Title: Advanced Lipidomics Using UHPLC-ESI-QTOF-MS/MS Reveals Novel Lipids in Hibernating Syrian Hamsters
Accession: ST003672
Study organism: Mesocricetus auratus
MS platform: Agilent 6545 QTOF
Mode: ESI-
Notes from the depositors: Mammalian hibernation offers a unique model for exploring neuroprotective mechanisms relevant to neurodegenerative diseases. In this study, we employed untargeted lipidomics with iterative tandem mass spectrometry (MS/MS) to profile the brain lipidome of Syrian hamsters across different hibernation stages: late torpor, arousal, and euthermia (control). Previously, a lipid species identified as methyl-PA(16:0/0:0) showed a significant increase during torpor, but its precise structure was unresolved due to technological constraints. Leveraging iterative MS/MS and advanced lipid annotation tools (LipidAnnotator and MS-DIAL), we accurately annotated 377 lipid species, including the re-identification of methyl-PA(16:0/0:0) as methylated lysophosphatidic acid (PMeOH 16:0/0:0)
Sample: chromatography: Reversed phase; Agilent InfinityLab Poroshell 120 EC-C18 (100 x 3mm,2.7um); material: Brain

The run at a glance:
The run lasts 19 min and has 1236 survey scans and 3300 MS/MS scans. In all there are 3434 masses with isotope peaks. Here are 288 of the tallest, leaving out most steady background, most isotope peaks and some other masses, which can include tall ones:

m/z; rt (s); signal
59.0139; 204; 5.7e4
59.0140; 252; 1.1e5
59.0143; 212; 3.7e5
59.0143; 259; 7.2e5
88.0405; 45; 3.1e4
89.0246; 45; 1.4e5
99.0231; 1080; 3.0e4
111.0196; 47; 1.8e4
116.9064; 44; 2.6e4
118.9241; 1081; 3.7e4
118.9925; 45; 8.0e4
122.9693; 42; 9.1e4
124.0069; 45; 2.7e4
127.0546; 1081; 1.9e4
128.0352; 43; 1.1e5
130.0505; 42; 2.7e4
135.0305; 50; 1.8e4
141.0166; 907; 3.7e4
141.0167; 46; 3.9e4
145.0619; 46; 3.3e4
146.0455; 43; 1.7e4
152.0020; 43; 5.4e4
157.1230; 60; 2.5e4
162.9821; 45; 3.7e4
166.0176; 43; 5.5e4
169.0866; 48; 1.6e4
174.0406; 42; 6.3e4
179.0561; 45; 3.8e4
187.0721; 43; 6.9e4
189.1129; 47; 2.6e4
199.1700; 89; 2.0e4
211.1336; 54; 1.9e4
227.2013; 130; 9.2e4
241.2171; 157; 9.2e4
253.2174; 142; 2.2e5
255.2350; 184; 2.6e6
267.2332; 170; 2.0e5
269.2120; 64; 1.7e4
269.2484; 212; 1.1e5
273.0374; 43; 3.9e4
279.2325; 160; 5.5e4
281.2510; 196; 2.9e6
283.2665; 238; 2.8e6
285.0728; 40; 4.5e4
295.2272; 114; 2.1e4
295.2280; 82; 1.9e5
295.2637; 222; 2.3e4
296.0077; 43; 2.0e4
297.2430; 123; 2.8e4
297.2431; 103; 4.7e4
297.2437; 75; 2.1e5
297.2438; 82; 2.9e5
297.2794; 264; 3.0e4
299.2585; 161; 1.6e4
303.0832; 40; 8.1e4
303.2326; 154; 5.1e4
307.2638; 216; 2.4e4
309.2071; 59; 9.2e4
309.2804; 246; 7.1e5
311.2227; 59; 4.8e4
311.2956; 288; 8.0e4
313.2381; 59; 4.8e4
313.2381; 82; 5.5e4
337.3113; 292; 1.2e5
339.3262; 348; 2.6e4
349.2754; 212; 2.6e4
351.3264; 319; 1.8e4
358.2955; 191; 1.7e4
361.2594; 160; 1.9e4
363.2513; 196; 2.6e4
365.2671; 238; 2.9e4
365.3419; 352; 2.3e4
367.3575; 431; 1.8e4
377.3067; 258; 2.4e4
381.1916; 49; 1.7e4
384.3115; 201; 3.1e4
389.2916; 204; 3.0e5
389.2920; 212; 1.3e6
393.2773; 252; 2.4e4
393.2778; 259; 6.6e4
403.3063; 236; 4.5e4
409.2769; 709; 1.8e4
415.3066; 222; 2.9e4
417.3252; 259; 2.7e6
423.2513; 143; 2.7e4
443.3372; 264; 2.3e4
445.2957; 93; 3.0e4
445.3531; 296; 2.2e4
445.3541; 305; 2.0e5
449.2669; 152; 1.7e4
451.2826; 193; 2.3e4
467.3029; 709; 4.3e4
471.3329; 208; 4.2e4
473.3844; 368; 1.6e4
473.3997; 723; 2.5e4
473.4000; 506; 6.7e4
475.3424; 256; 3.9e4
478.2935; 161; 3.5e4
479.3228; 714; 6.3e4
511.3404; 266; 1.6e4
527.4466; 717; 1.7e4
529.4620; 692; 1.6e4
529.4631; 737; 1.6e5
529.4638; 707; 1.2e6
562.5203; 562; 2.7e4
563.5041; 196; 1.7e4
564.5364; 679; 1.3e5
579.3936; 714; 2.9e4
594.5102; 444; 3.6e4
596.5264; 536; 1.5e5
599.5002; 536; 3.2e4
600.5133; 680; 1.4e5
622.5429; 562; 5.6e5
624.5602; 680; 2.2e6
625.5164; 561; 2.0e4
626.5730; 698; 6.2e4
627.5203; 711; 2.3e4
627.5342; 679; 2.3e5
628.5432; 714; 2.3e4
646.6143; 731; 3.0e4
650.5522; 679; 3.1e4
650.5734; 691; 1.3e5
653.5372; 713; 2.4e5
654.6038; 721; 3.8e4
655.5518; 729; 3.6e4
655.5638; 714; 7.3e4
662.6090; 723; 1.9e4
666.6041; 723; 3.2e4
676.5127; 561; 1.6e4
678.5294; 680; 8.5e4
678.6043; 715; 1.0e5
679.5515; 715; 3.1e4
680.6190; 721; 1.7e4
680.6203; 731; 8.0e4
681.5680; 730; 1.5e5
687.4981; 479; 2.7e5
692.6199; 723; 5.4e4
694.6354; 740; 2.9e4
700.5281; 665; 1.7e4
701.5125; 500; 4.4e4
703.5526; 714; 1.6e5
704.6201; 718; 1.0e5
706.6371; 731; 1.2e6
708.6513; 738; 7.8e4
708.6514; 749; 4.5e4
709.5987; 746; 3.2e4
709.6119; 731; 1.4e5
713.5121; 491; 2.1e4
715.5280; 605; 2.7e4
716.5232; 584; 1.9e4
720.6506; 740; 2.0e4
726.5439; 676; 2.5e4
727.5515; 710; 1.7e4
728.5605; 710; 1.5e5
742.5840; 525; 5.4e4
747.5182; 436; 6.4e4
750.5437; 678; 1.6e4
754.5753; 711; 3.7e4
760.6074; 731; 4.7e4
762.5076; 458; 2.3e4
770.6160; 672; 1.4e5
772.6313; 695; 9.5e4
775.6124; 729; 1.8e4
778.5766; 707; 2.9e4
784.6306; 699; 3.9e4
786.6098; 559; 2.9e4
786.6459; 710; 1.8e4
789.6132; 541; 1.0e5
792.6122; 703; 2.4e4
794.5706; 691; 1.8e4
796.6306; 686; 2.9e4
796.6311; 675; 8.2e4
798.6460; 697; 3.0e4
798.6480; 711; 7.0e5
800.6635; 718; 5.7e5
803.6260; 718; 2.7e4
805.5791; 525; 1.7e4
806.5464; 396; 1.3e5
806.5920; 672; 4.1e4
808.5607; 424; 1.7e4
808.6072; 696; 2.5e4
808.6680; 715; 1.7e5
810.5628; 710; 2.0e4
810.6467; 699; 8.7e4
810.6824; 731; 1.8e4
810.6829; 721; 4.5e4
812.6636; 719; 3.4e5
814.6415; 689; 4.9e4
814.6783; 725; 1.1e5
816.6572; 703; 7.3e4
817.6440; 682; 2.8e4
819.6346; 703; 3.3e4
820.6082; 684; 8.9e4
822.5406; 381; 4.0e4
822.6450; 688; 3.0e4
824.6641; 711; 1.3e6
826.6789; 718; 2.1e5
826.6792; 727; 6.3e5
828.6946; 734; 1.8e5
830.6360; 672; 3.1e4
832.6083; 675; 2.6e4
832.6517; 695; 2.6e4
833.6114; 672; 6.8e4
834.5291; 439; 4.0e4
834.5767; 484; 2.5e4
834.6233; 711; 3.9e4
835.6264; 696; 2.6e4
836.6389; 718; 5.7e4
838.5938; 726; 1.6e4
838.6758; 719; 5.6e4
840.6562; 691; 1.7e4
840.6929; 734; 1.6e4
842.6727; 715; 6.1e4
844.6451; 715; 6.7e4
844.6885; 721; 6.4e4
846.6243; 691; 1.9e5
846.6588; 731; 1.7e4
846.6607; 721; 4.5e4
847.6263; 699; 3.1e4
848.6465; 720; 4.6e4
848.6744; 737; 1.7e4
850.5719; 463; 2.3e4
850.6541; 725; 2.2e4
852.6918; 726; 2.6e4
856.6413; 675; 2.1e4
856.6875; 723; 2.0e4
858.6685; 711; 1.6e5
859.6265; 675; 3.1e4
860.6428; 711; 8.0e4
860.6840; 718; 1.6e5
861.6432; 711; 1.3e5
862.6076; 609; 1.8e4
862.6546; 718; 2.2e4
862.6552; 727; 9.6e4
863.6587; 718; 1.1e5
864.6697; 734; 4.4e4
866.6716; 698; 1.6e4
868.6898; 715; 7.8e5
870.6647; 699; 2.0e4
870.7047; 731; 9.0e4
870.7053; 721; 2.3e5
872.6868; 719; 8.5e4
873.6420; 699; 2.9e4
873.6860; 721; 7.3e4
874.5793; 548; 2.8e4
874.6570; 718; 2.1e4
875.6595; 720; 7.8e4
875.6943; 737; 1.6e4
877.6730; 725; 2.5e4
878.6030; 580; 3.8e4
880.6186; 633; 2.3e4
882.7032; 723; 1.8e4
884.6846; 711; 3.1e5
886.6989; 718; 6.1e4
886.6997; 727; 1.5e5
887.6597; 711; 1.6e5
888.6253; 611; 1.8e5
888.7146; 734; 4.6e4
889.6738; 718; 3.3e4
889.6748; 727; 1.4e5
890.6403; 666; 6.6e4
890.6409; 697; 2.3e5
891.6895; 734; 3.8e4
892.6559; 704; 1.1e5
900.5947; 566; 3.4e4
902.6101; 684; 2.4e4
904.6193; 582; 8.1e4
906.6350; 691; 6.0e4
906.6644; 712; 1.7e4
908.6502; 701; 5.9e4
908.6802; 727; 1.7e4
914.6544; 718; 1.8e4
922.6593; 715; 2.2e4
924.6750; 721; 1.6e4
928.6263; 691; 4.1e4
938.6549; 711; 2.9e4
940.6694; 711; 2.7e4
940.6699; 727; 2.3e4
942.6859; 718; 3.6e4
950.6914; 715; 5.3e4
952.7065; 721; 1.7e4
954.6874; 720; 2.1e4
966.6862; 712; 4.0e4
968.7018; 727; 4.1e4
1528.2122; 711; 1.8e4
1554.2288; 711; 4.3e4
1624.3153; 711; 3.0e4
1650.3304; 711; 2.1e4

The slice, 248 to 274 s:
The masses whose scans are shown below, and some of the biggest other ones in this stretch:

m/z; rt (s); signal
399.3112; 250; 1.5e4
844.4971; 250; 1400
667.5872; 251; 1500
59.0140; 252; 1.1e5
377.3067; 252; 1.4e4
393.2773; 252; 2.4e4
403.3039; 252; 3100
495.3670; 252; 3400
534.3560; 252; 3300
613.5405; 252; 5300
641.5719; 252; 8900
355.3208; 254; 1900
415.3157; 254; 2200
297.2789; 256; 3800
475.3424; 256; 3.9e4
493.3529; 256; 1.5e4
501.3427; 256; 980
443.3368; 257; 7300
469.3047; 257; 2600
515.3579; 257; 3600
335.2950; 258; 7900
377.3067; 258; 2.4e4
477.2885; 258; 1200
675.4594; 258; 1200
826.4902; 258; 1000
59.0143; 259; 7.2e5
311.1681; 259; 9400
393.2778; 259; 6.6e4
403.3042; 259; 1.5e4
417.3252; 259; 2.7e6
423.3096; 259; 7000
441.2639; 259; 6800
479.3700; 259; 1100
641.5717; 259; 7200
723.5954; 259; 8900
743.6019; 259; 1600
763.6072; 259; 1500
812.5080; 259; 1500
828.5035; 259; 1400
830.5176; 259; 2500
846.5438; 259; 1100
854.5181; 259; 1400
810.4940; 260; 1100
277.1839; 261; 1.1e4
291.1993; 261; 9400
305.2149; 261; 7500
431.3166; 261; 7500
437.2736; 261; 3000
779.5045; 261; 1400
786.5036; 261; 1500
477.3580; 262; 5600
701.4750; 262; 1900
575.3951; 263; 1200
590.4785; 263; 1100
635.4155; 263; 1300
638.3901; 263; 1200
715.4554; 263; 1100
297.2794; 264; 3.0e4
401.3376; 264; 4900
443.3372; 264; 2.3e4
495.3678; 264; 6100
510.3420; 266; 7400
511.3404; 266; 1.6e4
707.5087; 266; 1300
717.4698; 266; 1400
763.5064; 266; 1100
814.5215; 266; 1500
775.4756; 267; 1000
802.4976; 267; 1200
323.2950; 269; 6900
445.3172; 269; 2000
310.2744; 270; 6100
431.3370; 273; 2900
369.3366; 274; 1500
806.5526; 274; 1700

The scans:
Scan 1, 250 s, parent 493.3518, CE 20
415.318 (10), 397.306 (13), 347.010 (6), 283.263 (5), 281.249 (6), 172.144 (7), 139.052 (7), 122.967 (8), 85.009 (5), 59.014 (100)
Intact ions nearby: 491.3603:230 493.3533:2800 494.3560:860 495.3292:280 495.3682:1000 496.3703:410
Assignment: Ion formula probably C29H49O6-.

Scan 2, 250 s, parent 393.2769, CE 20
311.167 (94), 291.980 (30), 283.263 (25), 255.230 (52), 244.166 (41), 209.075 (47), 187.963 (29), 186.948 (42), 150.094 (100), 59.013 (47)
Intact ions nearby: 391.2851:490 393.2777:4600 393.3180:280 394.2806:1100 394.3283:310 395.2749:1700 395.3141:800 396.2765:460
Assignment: Assigned ions: 283.263 C18H35O2-, 59.013 C2H3O2-. Ion formula probably C21H42ClO4-. Much of the strong signal is not assigned to this ion.

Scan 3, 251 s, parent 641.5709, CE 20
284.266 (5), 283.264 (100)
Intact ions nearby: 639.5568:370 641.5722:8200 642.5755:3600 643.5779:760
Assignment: Ion formula probably C39H77O6-.

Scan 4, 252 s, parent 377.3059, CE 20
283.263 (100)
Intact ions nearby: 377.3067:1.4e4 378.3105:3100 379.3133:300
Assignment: Ion formula C24H41O3-; adduct and structure open.

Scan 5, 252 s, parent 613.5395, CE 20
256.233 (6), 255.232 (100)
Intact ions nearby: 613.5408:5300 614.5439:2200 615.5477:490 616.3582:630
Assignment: Tentative formulas, best first: C37H73O6- 0.90.

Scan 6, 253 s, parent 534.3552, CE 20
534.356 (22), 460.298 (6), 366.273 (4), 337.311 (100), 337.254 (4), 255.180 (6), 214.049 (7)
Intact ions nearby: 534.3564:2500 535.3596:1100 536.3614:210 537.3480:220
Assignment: Level 3: LPE 22:1 | C27H54NO7P | [M-H]-. The chain is known only by its carbons and double bonds.

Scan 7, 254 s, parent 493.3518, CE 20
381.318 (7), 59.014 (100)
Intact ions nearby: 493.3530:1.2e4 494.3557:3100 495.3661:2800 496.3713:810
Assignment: Ion formula probably C29H49O6-.

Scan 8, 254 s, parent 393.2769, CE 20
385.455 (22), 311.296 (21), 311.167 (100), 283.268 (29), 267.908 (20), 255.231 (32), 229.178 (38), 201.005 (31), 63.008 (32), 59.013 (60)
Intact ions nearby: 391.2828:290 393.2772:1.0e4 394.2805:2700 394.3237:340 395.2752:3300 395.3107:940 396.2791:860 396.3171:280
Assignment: Ion formula probably C21H42ClO4-. Much of the strong signal is not assigned to this ion.

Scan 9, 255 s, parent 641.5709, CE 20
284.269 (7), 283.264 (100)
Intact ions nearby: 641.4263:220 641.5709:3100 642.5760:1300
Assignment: Ion formula probably C39H77O6-.

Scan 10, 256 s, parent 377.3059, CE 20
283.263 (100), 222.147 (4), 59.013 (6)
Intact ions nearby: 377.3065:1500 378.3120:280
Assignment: Ion formula probably C24H41O3-.

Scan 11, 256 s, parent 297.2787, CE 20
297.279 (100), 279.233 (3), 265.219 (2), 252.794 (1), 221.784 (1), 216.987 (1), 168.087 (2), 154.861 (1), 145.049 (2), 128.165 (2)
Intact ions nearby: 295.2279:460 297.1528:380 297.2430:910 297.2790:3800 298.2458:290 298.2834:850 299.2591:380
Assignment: Ion formula probably C19H37O2-. This scan alone may not settle the call.

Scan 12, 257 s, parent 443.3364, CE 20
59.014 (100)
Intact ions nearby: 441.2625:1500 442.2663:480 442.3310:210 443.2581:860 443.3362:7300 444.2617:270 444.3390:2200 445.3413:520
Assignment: Ion formula probably C25H47O6-.

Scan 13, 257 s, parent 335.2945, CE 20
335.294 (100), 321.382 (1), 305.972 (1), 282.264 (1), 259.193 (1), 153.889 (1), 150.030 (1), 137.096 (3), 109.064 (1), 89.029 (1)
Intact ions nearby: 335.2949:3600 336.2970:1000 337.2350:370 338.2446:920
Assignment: Ion formula probably C22H39O2-.

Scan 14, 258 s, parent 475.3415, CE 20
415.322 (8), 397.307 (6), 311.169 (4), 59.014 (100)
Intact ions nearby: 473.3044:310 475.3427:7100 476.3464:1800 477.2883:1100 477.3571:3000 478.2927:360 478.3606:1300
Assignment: Ion formula probably C29H47O5-. This ion alone may not settle the call.

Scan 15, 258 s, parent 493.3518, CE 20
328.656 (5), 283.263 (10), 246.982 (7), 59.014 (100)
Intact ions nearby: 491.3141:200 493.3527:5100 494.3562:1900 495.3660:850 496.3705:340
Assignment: Ion formula probably C29H49O6-. This ion alone may not settle the call.

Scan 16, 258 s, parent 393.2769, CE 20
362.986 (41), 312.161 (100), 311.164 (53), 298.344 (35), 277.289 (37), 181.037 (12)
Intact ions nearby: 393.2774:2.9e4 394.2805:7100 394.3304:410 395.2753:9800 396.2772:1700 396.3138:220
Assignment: Ion formula probably C21H42ClO4-. Much of the strong signal is not assigned to this ion.

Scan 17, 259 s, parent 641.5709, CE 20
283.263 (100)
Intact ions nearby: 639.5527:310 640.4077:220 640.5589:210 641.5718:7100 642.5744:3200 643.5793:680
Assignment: Ion formula probably C39H77O6-.

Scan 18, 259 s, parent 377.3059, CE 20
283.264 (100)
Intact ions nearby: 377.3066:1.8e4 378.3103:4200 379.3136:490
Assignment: Ion formula C24H41O3-; adduct and structure open.

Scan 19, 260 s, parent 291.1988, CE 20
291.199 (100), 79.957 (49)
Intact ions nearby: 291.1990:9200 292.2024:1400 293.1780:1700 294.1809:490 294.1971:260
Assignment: Likely formula C15H32O3S ([M-H]-, ion C15H31O3S-).
Possible structures for C15H32O3S [M-H]- (probability): pentadecane-1-sulfonic acid, CCCCCCCCCCCCCCCS(=O)(=O)O, p=0.25; none of these, p=0.75

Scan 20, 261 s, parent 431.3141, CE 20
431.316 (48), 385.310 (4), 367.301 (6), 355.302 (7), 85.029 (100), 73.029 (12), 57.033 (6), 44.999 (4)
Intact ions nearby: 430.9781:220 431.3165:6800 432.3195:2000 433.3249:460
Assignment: Tentative formulas, best first: C27H43O4- 0.88. If right, neutral C27H44O4, [M-H]-. Assuming C27H43O4-: fragment formulas: 385.310 C26H41O2-, 367.301 C26H39O-, 85.029 C4H5O2-, 73.029 C3H5O2-.

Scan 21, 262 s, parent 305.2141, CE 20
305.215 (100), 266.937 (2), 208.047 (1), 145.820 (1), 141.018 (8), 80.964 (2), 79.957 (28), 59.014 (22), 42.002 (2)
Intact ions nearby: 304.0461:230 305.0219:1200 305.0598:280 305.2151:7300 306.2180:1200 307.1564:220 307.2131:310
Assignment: Fragments with one fitting formula: 59.014 C2H3O2-. Tentative formulas, best first: C16H33O3S- 0.39.

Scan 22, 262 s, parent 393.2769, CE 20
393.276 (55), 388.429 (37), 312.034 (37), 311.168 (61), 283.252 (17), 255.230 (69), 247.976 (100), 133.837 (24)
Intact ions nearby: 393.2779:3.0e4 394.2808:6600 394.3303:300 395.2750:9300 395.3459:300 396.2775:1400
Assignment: Ion formula probably C21H42ClO4-. Much of the strong signal is not assigned to this ion.

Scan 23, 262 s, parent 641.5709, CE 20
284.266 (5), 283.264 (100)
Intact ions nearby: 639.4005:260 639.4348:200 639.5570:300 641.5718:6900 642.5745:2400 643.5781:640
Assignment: Ion formula probably C39H77O6-.

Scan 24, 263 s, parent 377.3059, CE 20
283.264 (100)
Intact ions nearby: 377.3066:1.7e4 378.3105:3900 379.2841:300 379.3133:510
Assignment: Ion formula C24H41O3-; adduct and structure open.

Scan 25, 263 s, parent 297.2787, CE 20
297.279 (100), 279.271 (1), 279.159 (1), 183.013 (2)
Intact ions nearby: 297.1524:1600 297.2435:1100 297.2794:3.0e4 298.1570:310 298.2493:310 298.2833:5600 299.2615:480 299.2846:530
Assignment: Ion formula probably C19H37O2-.

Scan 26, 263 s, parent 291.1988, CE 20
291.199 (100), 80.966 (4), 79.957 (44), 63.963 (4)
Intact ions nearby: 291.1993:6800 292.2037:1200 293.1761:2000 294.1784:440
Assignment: Likely formula C15H32O3S ([M-H]-, ion C15H31O3S-). This scan alone may not settle the call.
Possible structures for C15H32O3S [M-H]- (probability): pentadecane-1-sulfonic acid, CCCCCCCCCCCCCCCS(=O)(=O)O, p=0.23; none of these, p=0.77

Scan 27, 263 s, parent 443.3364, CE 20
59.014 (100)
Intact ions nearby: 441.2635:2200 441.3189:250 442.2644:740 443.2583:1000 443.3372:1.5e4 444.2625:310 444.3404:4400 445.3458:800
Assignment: Ion formula probably C25H47O6-.

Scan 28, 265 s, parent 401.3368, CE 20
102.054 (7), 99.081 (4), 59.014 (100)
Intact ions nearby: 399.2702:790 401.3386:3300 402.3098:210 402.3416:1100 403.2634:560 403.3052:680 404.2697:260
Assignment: Fragments with one fitting formula: 59.014 C2H3O2-. Tentative formulas, best first: C22H45N2O4- 0.48.

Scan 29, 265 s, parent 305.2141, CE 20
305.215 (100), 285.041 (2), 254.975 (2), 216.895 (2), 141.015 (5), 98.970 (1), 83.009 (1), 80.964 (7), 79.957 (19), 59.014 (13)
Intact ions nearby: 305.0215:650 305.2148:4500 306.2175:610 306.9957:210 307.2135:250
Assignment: Fragments with one fitting formula: 59.014 C2H3O2-. Tentative formulas, best first: C16H33O3S- 0.43.

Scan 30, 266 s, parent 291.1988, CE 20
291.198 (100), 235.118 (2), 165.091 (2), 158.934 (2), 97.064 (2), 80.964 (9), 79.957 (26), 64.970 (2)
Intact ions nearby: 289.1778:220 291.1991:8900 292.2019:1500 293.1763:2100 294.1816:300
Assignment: Likely formula C15H32O3S ([M-H]-, ion C15H31O3S-). This scan alone may not settle the call.
Possible structures for C15H32O3S [M-H]- (probability): pentadecane-1-sulfonic acid, CCCCCCCCCCCCCCCS(=O)(=O)O, p=0.23; none of these, p=0.77

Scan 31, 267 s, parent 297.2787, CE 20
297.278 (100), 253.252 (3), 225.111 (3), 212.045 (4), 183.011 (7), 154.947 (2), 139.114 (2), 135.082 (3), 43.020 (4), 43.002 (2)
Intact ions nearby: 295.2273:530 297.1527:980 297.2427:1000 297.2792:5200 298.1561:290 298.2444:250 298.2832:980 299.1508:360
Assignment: Ion formula probably C19H37O2-. This scan alone may not settle the call.

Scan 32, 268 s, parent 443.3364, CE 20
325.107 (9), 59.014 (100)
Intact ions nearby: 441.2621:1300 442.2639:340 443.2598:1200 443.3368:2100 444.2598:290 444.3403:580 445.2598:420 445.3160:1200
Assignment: Ion formula probably C25H47O6-.

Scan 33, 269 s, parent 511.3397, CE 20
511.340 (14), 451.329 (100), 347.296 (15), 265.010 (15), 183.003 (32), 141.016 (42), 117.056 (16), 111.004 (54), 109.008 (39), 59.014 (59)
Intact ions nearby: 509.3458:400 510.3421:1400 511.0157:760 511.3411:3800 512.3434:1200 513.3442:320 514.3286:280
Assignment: Fragments with one fitting formula: 117.056 C5H9O3-, 59.014 C2H3O2-.

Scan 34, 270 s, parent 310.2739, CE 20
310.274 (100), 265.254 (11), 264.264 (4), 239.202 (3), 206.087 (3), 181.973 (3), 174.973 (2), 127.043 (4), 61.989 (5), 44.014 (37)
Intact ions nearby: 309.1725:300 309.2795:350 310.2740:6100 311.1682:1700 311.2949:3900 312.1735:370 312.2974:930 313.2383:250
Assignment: Tentative formulas, best first: C19H36NO2- 0.48.

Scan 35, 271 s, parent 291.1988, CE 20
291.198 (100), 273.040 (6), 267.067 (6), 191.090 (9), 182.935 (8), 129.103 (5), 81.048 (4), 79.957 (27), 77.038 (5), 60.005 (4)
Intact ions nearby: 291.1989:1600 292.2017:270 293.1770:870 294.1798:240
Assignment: Ion formula C15H31O3S-; adduct and structure open. This scan alone may not settle the call.

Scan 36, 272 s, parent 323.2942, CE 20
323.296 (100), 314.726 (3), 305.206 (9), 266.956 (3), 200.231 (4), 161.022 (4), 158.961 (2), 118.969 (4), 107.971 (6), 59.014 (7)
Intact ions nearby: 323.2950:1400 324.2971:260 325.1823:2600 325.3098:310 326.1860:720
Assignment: Fragments with one fitting formula: 59.014 C2H3O2-.

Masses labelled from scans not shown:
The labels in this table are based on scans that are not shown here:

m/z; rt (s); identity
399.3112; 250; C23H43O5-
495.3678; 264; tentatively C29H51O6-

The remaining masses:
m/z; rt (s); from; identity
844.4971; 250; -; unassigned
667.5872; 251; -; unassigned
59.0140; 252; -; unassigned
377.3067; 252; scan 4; C24H41O3-
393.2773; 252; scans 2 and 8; tentatively C21H42ClO4- (the spectrum may be mixed)
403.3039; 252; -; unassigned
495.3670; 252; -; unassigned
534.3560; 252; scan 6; LPE 22:1, C27H54NO7P [M-H]-
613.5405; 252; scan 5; unassigned
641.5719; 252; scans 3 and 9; tentatively C39H77O6-
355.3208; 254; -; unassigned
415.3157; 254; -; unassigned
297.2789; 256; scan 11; tentatively C19H37O2-
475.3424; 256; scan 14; tentatively C29H47O5-
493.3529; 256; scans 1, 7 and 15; tentatively C29H49O6-
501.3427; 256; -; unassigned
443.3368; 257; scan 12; tentatively C25H47O6-
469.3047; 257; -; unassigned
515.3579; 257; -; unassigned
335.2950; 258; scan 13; tentatively C22H39O2-
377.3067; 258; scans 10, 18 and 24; tentatively C24H41O3-
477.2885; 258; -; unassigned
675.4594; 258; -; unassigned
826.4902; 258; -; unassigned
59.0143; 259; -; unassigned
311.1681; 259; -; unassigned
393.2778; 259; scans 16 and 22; tentatively C21H42ClO4- (the spectrum may be mixed)
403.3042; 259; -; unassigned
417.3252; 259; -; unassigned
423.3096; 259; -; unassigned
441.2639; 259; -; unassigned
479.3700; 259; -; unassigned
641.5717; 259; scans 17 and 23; tentatively C39H77O6-
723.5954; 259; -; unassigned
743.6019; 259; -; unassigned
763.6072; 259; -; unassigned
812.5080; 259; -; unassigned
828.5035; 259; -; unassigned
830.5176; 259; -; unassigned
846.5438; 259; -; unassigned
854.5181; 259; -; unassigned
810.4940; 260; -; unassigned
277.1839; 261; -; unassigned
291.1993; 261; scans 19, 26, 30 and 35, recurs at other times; probably C15H32O3S [M-H]- (perhaps background, or a peak's tail)
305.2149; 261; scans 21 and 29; unassigned
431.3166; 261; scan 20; unassigned
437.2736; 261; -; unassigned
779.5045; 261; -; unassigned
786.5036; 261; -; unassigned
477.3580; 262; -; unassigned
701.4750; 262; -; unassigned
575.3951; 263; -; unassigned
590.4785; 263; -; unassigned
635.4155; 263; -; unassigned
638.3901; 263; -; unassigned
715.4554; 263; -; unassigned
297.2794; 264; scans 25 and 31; tentatively C19H37O2-
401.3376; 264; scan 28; unassigned
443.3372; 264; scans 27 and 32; tentatively C25H47O6-
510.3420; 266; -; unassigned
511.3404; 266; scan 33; unassigned
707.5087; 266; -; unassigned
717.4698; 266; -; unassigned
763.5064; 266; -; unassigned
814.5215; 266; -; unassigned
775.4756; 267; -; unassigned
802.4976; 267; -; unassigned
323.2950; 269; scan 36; unassigned
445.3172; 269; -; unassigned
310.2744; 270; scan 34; unassigned
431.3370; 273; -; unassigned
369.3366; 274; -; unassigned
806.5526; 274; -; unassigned